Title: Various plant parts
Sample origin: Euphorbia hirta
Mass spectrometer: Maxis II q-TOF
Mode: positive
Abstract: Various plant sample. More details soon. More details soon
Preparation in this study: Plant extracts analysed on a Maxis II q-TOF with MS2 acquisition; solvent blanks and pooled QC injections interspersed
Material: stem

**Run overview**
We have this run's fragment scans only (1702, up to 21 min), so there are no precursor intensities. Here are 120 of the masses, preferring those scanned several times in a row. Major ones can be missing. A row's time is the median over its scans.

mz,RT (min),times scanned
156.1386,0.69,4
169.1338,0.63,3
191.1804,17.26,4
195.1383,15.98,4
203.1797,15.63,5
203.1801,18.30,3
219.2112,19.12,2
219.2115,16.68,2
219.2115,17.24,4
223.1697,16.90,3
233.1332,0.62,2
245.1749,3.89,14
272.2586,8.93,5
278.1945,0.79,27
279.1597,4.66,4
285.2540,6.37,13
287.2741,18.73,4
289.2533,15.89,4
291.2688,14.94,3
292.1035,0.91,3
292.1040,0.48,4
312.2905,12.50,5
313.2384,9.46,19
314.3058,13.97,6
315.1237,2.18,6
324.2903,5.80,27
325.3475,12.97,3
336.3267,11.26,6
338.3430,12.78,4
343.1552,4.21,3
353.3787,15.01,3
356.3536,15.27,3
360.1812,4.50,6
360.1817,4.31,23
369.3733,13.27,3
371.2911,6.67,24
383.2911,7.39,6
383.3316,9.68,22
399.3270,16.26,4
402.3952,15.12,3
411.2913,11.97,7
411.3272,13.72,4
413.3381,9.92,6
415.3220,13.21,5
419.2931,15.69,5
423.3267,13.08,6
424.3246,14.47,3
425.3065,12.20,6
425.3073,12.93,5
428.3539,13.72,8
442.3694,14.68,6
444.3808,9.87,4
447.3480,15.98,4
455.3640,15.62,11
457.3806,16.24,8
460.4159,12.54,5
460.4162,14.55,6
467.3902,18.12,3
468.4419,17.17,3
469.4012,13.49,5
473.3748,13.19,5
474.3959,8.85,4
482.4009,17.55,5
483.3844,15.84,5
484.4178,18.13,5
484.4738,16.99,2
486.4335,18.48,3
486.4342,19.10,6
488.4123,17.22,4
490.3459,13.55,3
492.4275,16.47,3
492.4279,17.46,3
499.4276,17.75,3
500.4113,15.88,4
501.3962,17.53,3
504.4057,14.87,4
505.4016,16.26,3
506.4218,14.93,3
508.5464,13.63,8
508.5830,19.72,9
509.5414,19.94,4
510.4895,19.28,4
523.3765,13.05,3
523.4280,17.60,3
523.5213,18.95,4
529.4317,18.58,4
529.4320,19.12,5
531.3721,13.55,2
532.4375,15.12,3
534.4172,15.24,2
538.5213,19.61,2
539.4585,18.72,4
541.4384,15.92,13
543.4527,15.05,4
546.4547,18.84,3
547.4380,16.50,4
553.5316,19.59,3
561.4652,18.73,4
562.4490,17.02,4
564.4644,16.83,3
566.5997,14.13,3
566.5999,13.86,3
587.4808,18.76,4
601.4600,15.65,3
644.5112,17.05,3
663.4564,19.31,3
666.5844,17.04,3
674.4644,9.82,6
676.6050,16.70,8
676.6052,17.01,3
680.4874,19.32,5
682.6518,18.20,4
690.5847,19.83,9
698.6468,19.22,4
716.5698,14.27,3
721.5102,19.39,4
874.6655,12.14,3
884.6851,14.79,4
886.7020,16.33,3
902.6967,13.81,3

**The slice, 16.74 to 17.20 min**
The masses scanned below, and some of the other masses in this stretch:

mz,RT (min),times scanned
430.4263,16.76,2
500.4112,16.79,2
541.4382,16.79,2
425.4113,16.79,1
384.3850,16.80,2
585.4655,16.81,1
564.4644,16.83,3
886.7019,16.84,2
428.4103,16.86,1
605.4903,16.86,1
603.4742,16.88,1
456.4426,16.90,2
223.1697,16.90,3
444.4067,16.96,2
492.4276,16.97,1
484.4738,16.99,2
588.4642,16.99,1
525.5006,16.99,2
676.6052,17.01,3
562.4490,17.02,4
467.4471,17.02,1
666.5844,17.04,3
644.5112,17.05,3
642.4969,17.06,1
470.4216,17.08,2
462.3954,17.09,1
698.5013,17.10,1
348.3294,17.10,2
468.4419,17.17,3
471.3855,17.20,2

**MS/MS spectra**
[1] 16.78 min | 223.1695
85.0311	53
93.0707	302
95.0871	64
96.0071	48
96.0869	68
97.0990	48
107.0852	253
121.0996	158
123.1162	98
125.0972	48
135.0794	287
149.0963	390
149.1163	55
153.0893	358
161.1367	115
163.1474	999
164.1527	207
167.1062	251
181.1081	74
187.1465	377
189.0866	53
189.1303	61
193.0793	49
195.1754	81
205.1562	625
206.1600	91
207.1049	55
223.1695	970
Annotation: Ion C14H23O2+, likely [M+H]+ of C14H22O2; structure open. (p = 0.88).
Fragment ions:
- 93.0707 = C7H9+ (loss of C7H14O2)
- 107.0852 = C8H11+ (loss of C6H12O2)
- 121.0996 = C9H13+ (loss of C5H10O2)
- 123.1162 = C9H15+ (loss of C5H8O2)
- 135.0794 = C9H11O+ (loss of C5H12O)
- 149.0963 = C10H13O+ (loss of C4H10O)
- 153.0893 = C9H13O2+ (loss of C5H10)
- 163.1474 = C12H19+ (loss of C2H4O2)
- 167.1062 = C10H15O2+ (loss of C4H8)
- 187.1465 = C14H19+ (loss of 2 H2O)
- 223.1695 = precursor

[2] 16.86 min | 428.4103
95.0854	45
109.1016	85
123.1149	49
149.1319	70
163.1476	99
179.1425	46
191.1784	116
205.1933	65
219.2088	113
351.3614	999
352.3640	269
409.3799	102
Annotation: Ion formula probably C26H54NO3+. (p = 0.58).
Fragment ions:
- 95.0854 = C7H11+
- 109.1016 = C8H13+
- 163.1476 = C12H19+
- 179.1425 = C12H19O+
- 191.1784 = C14H23+
- 205.1933 = C15H25+
- 219.2088 = C16H27+
- 351.3614 = C24H47O+ (loss of C2H7NO2)

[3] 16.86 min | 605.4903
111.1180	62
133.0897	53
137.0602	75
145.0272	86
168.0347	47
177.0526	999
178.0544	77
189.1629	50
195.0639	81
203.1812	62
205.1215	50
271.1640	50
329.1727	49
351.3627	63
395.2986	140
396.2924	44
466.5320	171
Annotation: Ion formula C36H65N2O5+; adduct and structure open. Another ion of the same compound would help confirm this. Some main peaks are unassigned, so the spectrum may be mixed.

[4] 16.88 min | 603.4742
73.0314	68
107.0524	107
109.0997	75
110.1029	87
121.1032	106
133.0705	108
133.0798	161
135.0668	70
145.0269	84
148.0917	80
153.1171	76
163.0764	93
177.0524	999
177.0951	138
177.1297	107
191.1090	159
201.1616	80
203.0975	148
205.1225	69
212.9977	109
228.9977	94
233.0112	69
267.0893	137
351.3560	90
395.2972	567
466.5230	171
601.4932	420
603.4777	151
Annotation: Ion formula C36H63N2O5+; adduct and structure open. Another ion of the same compound would help confirm this. Some main peaks are unassigned, so the spectrum may be mixed.

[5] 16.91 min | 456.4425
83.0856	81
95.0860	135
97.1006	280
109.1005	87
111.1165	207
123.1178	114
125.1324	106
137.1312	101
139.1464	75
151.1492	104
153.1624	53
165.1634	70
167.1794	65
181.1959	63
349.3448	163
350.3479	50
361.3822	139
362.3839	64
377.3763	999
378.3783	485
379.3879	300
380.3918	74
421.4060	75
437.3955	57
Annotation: Ion C28H58NO3+, likely [M+NH4]+ of C28H54O3; structure open. (p = 0.98).
Fragment ions:
- 83.0856 = C6H11+
- 95.0860 = C7H11+
- 97.1006 = C7H13+
- 109.1005 = C8H13+
- 111.1165 = C8H15+
- 125.1324 = C9H17+
- 137.1312 = C10H17+
- 153.1624 = C11H21+
- 165.1634 = C12H21+
- 167.1794 = C12H23+
- 361.3822 = C26H49+
- 377.3763 = C26H49O+

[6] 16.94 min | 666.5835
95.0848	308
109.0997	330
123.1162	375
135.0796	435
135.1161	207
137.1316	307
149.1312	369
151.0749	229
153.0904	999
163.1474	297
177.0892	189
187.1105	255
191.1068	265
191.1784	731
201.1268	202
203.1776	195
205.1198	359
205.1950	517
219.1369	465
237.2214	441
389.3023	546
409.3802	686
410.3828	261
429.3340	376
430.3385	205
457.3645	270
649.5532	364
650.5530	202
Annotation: Ion formula C44H76NO3+; adduct and structure open. (p = 0.96).
Fragment ions:
- 95.0848 = C7H11+
- 109.0997 = C8H13+
- 123.1162 = C9H15+
- 135.0796 = C9H11O+
- 135.1161 = C10H15+
- 137.1316 = C10H17+
- 151.0749 = C9H11O2+
- 153.0904 = C9H13O2+
- 163.1474 = C12H19+
- 177.0892 = C11H13O2+
- 187.1105 = C13H15O+
- 191.1068 = C12H15O2+
- 191.1784 = C14H23+
- 201.1268 = C14H17O+
- 203.1776 = C15H23+
- 205.1950 = C15H25+
- 219.1369 = C14H19O2+
- 237.2214 = C16H29O+
- 389.3023 = C25H41O3+
- 409.3802 = C30H49+
- 429.3340 = C28H45O3+
- 457.3645 = C30H49O3+
- 649.5532 = C44H73O3+ (loss of NH3)
- 650.5530 = C43H72NO3+ (loss of CH4)

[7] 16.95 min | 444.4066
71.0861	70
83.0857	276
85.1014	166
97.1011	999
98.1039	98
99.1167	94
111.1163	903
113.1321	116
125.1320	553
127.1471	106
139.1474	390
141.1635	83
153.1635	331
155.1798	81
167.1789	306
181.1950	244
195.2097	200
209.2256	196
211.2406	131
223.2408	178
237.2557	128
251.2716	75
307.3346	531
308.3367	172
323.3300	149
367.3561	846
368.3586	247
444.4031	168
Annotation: Ion C26H54NO4+; neutral C26H53NO4, RDBE 1; structure open.
Fragment ions:
- 71.0861 = C5H11+
- 83.0857 = C6H11+
- 85.1014 = C6H13+
- 97.1011 = C7H13+
- 99.1167 = C7H15+
- 111.1163 = C8H15+
- 113.1321 = C8H17+
- 125.1320 = C9H17+
- 127.1471 = C9H19+
- 139.1474 = C10H19+
- 141.1635 = C10H21+
- 153.1635 = C11H21+
- 155.1798 = C11H23+
- 167.1789 = C12H23+
- 181.1950 = C13H25+
- 195.2097 = C14H27+
- 209.2256 = C15H29+
- 211.2406 = C15H31+
- 223.2408 = C16H31+
- 237.2557 = C17H33+
- 251.2716 = C18H35+ (loss of C8H19NO4)
- 307.3346 = C22H43+ (loss of C4H11NO4)
- 323.3300 = C22H43O+ (loss of C4H11NO3)
- 367.3561 = C24H47O2+ (loss of C2H7NO2)
- 444.4031 = precursor

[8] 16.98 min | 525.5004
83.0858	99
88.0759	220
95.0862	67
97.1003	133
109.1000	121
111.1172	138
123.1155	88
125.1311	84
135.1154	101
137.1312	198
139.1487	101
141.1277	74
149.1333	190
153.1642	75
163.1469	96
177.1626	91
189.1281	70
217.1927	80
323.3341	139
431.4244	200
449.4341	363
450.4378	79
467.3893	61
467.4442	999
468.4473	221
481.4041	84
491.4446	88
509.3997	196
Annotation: Ion formula C32H65N2O3+; adduct and structure open. Another ion of the same compound would help confirm this. (p = 0.95).
Fragment ions:
- 83.0858 = C6H11+
- 88.0759 = C4H10NO+
- 95.0862 = C7H11+
- 97.1003 = C7H13+
- 109.1000 = C8H13+
- 111.1172 = C8H15+
- 123.1155 = C9H15+
- 125.1311 = C9H17+
- 135.1154 = C10H15+
- 137.1312 = C10H17+
- 139.1487 = C10H19+
- 141.1277 = C9H17O+
- 153.1642 = C11H21+
- 163.1469 = C12H19+
- 177.1626 = C13H21+
- 189.1281 = C13H17O+
- 431.4244 = C30H55O+
- 449.4341 = C30H57O2+ (loss of C2H8N2O)
- 467.4442 = C30H59O3+ (loss of C2H6N2)

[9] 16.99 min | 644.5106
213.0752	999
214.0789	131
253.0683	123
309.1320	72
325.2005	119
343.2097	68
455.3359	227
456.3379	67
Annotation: Ion formula probably C36H70NO8+. (p = 0.63).
Fragment ions:
- 213.0752 = C10H13O5+
- 253.0683 = C12H13O6+
- 309.1320 = C16H21O6+
- 325.2005 = C18H29O5+
- 343.2097 = C18H31O6+
- 455.3359 = C26H47O6+ (loss of C10H23NO2)

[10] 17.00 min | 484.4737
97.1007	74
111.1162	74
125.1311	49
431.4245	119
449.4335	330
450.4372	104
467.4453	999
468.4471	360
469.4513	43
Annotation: Ion C30H62NO3+, likely [M+NH4]+ of C30H58O3; structure open. (p = 0.99).
Fragment ions:
- 97.1007 = C7H13+
- 111.1162 = C8H15+
- 125.1311 = C9H17+
- 431.4245 = C30H55O+ (loss of 2 H2O + NH3)
- 449.4335 = C30H57O2+ (loss of H2O + NH3)
- 467.4453 = C30H59O3+ (loss of NH3)

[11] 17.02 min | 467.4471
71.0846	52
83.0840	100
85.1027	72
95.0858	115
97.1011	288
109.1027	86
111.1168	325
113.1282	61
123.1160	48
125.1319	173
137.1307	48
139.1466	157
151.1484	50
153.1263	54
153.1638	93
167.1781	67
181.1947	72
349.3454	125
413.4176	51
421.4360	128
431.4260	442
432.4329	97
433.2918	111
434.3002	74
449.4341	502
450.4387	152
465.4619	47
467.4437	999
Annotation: Appears at about the same time as scan 10, and the two masses fit one molecule, C30H58O3, as [M+NH4]+ there and [M+H]+ here. So this ion is probably C30H59O3+.
Fragment ions:
- 71.0846 = C5H11+
- 95.0858 = C7H11+
- 97.1011 = C7H13+
- 111.1168 = C8H15+
- 123.1160 = C9H15+
- 125.1319 = C9H17+
- 139.1466 = C10H19+
- 151.1484 = C11H19+
- 153.1263 = C10H17O+
- 153.1638 = C11H21+
- 167.1781 = C12H23+
- 181.1947 = C13H25+
- 349.3454 = C24H45O+ (loss of C6H14O2)
- 421.4360 = C29H57O+ (loss of CH2O2)
- 431.4260 = C30H55O+ (loss of 2 H2O)
- 449.4341 = C30H57O2+ (loss of H2O)
- 467.4437 = precursor

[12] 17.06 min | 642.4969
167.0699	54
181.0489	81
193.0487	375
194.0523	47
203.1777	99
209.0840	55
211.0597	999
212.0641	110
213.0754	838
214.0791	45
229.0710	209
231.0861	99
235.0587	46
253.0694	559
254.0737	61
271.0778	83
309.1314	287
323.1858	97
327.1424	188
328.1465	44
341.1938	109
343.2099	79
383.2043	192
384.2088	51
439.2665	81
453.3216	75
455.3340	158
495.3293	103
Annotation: Ion C36H68NO8+, likely [M+NH4]+ of C36H64O8; structure open. (p = 0.78).
Fragment ions:
- 167.0699 = C9H11O3+
- 181.0489 = C9H9O4+
- 193.0487 = C10H9O4+
- 203.1777 = C15H23+
- 211.0597 = C10H11O5+
- 213.0754 = C10H13O5+
- 229.0710 = C10H13O6+
- 231.0861 = C10H15O6+
- 235.0587 = C12H11O5+
- 253.0694 = C12H13O6+
- 309.1314 = C16H21O6+
- 323.1858 = C18H27O5+
- 327.1424 = C16H23O7+
- 341.1938 = C18H29O6+
- 343.2099 = C18H31O6+
- 453.3216 = C26H45O6+ (loss of C10H23NO2)
- 455.3340 = C26H47O6+ (loss of C10H21NO2)

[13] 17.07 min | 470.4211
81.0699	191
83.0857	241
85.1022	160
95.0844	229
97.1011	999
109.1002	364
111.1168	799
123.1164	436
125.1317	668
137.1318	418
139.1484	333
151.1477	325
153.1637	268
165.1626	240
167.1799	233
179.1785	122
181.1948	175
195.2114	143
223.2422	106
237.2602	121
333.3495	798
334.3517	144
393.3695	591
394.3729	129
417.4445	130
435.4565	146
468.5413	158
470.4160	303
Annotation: Ion C28H56NO4+, likely [M+NH4]+ of C28H52O4; structure open. (p = 0.87).
Fragment ions:
- 81.0699 = C6H9+
- 83.0857 = C6H11+
- 95.0844 = C7H11+
- 97.1011 = C7H13+
- 109.1002 = C8H13+
- 111.1168 = C8H15+
- 123.1164 = C9H15+
- 125.1317 = C9H17+
- 137.1318 = C10H17+
- 139.1484 = C10H19+
- 151.1477 = C11H19+
- 153.1637 = C11H21+
- 165.1626 = C12H21+
- 167.1799 = C12H23+
- 179.1785 = C13H23+
- 181.1948 = C13H25+
- 195.2114 = C14H27+
- 223.2422 = C16H31+
- 333.3495 = C24H45+ (loss of C4H11NO4)
- 393.3695 = C26H49O2+ (loss of C2H7NO2)
- 470.4160 = precursor
Chance of each structure for C28H52O4 [M+NH4]+:
- [(Z)-24-acetyloxytetracos-15-enyl] acetate, CC(=O)OCCCCCCCCC=CCCCCCCCCCCCCCCOC(C)=O 12%
- other 88%

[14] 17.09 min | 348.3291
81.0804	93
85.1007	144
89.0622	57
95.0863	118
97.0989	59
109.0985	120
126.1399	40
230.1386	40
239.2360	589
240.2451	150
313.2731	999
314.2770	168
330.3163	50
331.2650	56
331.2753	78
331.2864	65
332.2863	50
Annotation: Tentative formulas, best first: C23H42NO+ 0.81. Top candidate: [M+H]+ of C23H41NO. If C23H42NO+: assigned product ions: 330.3163 C23H40N+, 239.2360 C16H31O+, 95.0863 C7H11+, 85.1007 C6H13+. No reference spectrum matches.

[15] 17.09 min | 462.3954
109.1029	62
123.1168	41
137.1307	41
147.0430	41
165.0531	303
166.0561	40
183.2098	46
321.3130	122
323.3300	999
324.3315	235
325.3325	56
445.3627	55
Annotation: Ion formula probably C29H52NO3+. (p = 0.82).
Fragment ions:
- 123.1168 = C9H15+
- 147.0430 = C9H7O2+
- 165.0531 = C9H9O3+
- 183.2098 = C13H27+
- 321.3130 = C22H41O+ (loss of C7H11NO2)
- 323.3300 = C22H43O+ (loss of C7H9NO2)

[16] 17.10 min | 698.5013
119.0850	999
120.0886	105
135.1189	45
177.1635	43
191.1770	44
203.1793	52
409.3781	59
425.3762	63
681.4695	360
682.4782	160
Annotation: Ion formula probably C42H68NO7+. (p = 0.72).
Fragment ions:
- 119.0850 = C9H11+
- 177.1635 = C13H21+
- 203.1793 = C15H23+
- 425.3762 = C30H49O+
- 681.4695 = C42H65O7+ (loss of NH3)
- 682.4782 = C42H66O7+•
Chance of each structure for C42H64O7 [M+NH4]+:
- CCCCCCCCCCCCCCCCCC(=O)OCC(O)C1OC(c2ccc(C)c(C)c2)OC2COC(c3ccc(C)c(C)c3)OC21 26%
- other 74%

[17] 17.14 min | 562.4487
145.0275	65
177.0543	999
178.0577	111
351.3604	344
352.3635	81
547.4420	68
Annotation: Ion C34H60NO5+, likely [M+NH4]+ of C34H56O5; structure open. (p = 0.97). Likely class: Cinnamic acids and derivatives.
Fragment ions:
- 145.0275 = C9H5O2+
- 177.0543 = C10H9O3+
- 351.3604 = C24H47O+

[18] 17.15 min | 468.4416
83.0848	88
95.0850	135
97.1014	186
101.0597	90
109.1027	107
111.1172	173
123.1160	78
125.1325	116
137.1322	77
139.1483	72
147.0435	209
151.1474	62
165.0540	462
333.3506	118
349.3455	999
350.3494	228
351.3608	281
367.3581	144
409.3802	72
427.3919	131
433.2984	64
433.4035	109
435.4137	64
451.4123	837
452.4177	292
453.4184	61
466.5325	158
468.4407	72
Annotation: Ion C29H58NO3+, likely [M+NH4]+ of C29H54O3; structure open. (p = 0.92).
Fragment ions:
- 83.0848 = C6H11+
- 95.0850 = C7H11+
- 97.1014 = C7H13+
- 101.0597 = C5H9O2+
- 111.1172 = C8H15+
- 123.1160 = C9H15+
- 125.1325 = C9H17+
- 137.1322 = C10H17+
- 139.1483 = C10H19+
- 151.1474 = C11H19+
- 333.3506 = C24H45+ (loss of C5H13NO3)
- 349.3455 = C24H45O+ (loss of C5H13NO2)
- 351.3608 = C24H47O+ (loss of C5H11NO2)
- 367.3581 = C24H47O2+ (loss of C5H11NO)
- 433.4035 = C29H53O2+ (loss of H2O + NH3)
- 451.4123 = C29H55O3+ (loss of NH3)
- 468.4407 = precursor

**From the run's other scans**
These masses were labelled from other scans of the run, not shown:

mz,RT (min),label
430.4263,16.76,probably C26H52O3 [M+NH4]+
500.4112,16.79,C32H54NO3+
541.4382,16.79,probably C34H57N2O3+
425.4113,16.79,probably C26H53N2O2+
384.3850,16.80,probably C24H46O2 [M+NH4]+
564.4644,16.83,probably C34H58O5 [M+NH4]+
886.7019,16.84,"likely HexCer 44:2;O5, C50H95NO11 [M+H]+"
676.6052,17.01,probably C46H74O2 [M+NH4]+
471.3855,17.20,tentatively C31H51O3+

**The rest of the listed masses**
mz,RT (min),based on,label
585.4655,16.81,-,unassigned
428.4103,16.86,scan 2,tentatively C26H54NO3+
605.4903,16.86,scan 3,probably C36H65N2O5+ (the spectrum may be mixed)
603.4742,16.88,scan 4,probably C36H63N2O5+ (the spectrum may be mixed)
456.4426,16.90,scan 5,probably C28H54O3 [M+NH4]+
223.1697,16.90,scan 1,probably C14H22O2 [M+H]+
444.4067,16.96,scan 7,C26H54NO4+
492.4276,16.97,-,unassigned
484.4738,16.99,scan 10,probably C30H58O3 [M+NH4]+
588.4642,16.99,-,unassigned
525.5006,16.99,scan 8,probably C32H65N2O3+
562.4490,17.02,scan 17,probably C34H56O5 [M+NH4]+
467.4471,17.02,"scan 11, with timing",probably [M+H]+ of the molecule that gives 484.4738 (C30H58O3)
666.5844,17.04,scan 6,C44H76NO3+
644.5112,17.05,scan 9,tentatively C36H70NO8+
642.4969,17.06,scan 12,probably C36H64O8 [M+NH4]+
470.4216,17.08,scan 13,probably C28H52O4 [M+NH4]+
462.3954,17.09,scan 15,tentatively C29H52NO3+
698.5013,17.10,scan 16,tentatively C42H68NO7+
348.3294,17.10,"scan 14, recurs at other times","unassigned (perhaps background, or a peak's tail)"
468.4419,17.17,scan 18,probably C29H54O3 [M+NH4]+

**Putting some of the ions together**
- At 16.99 min, 2 masses probably come from one molecule, C30H58O3: 484.4738 [M+NH4]+ and 467.4471 [M+H]+.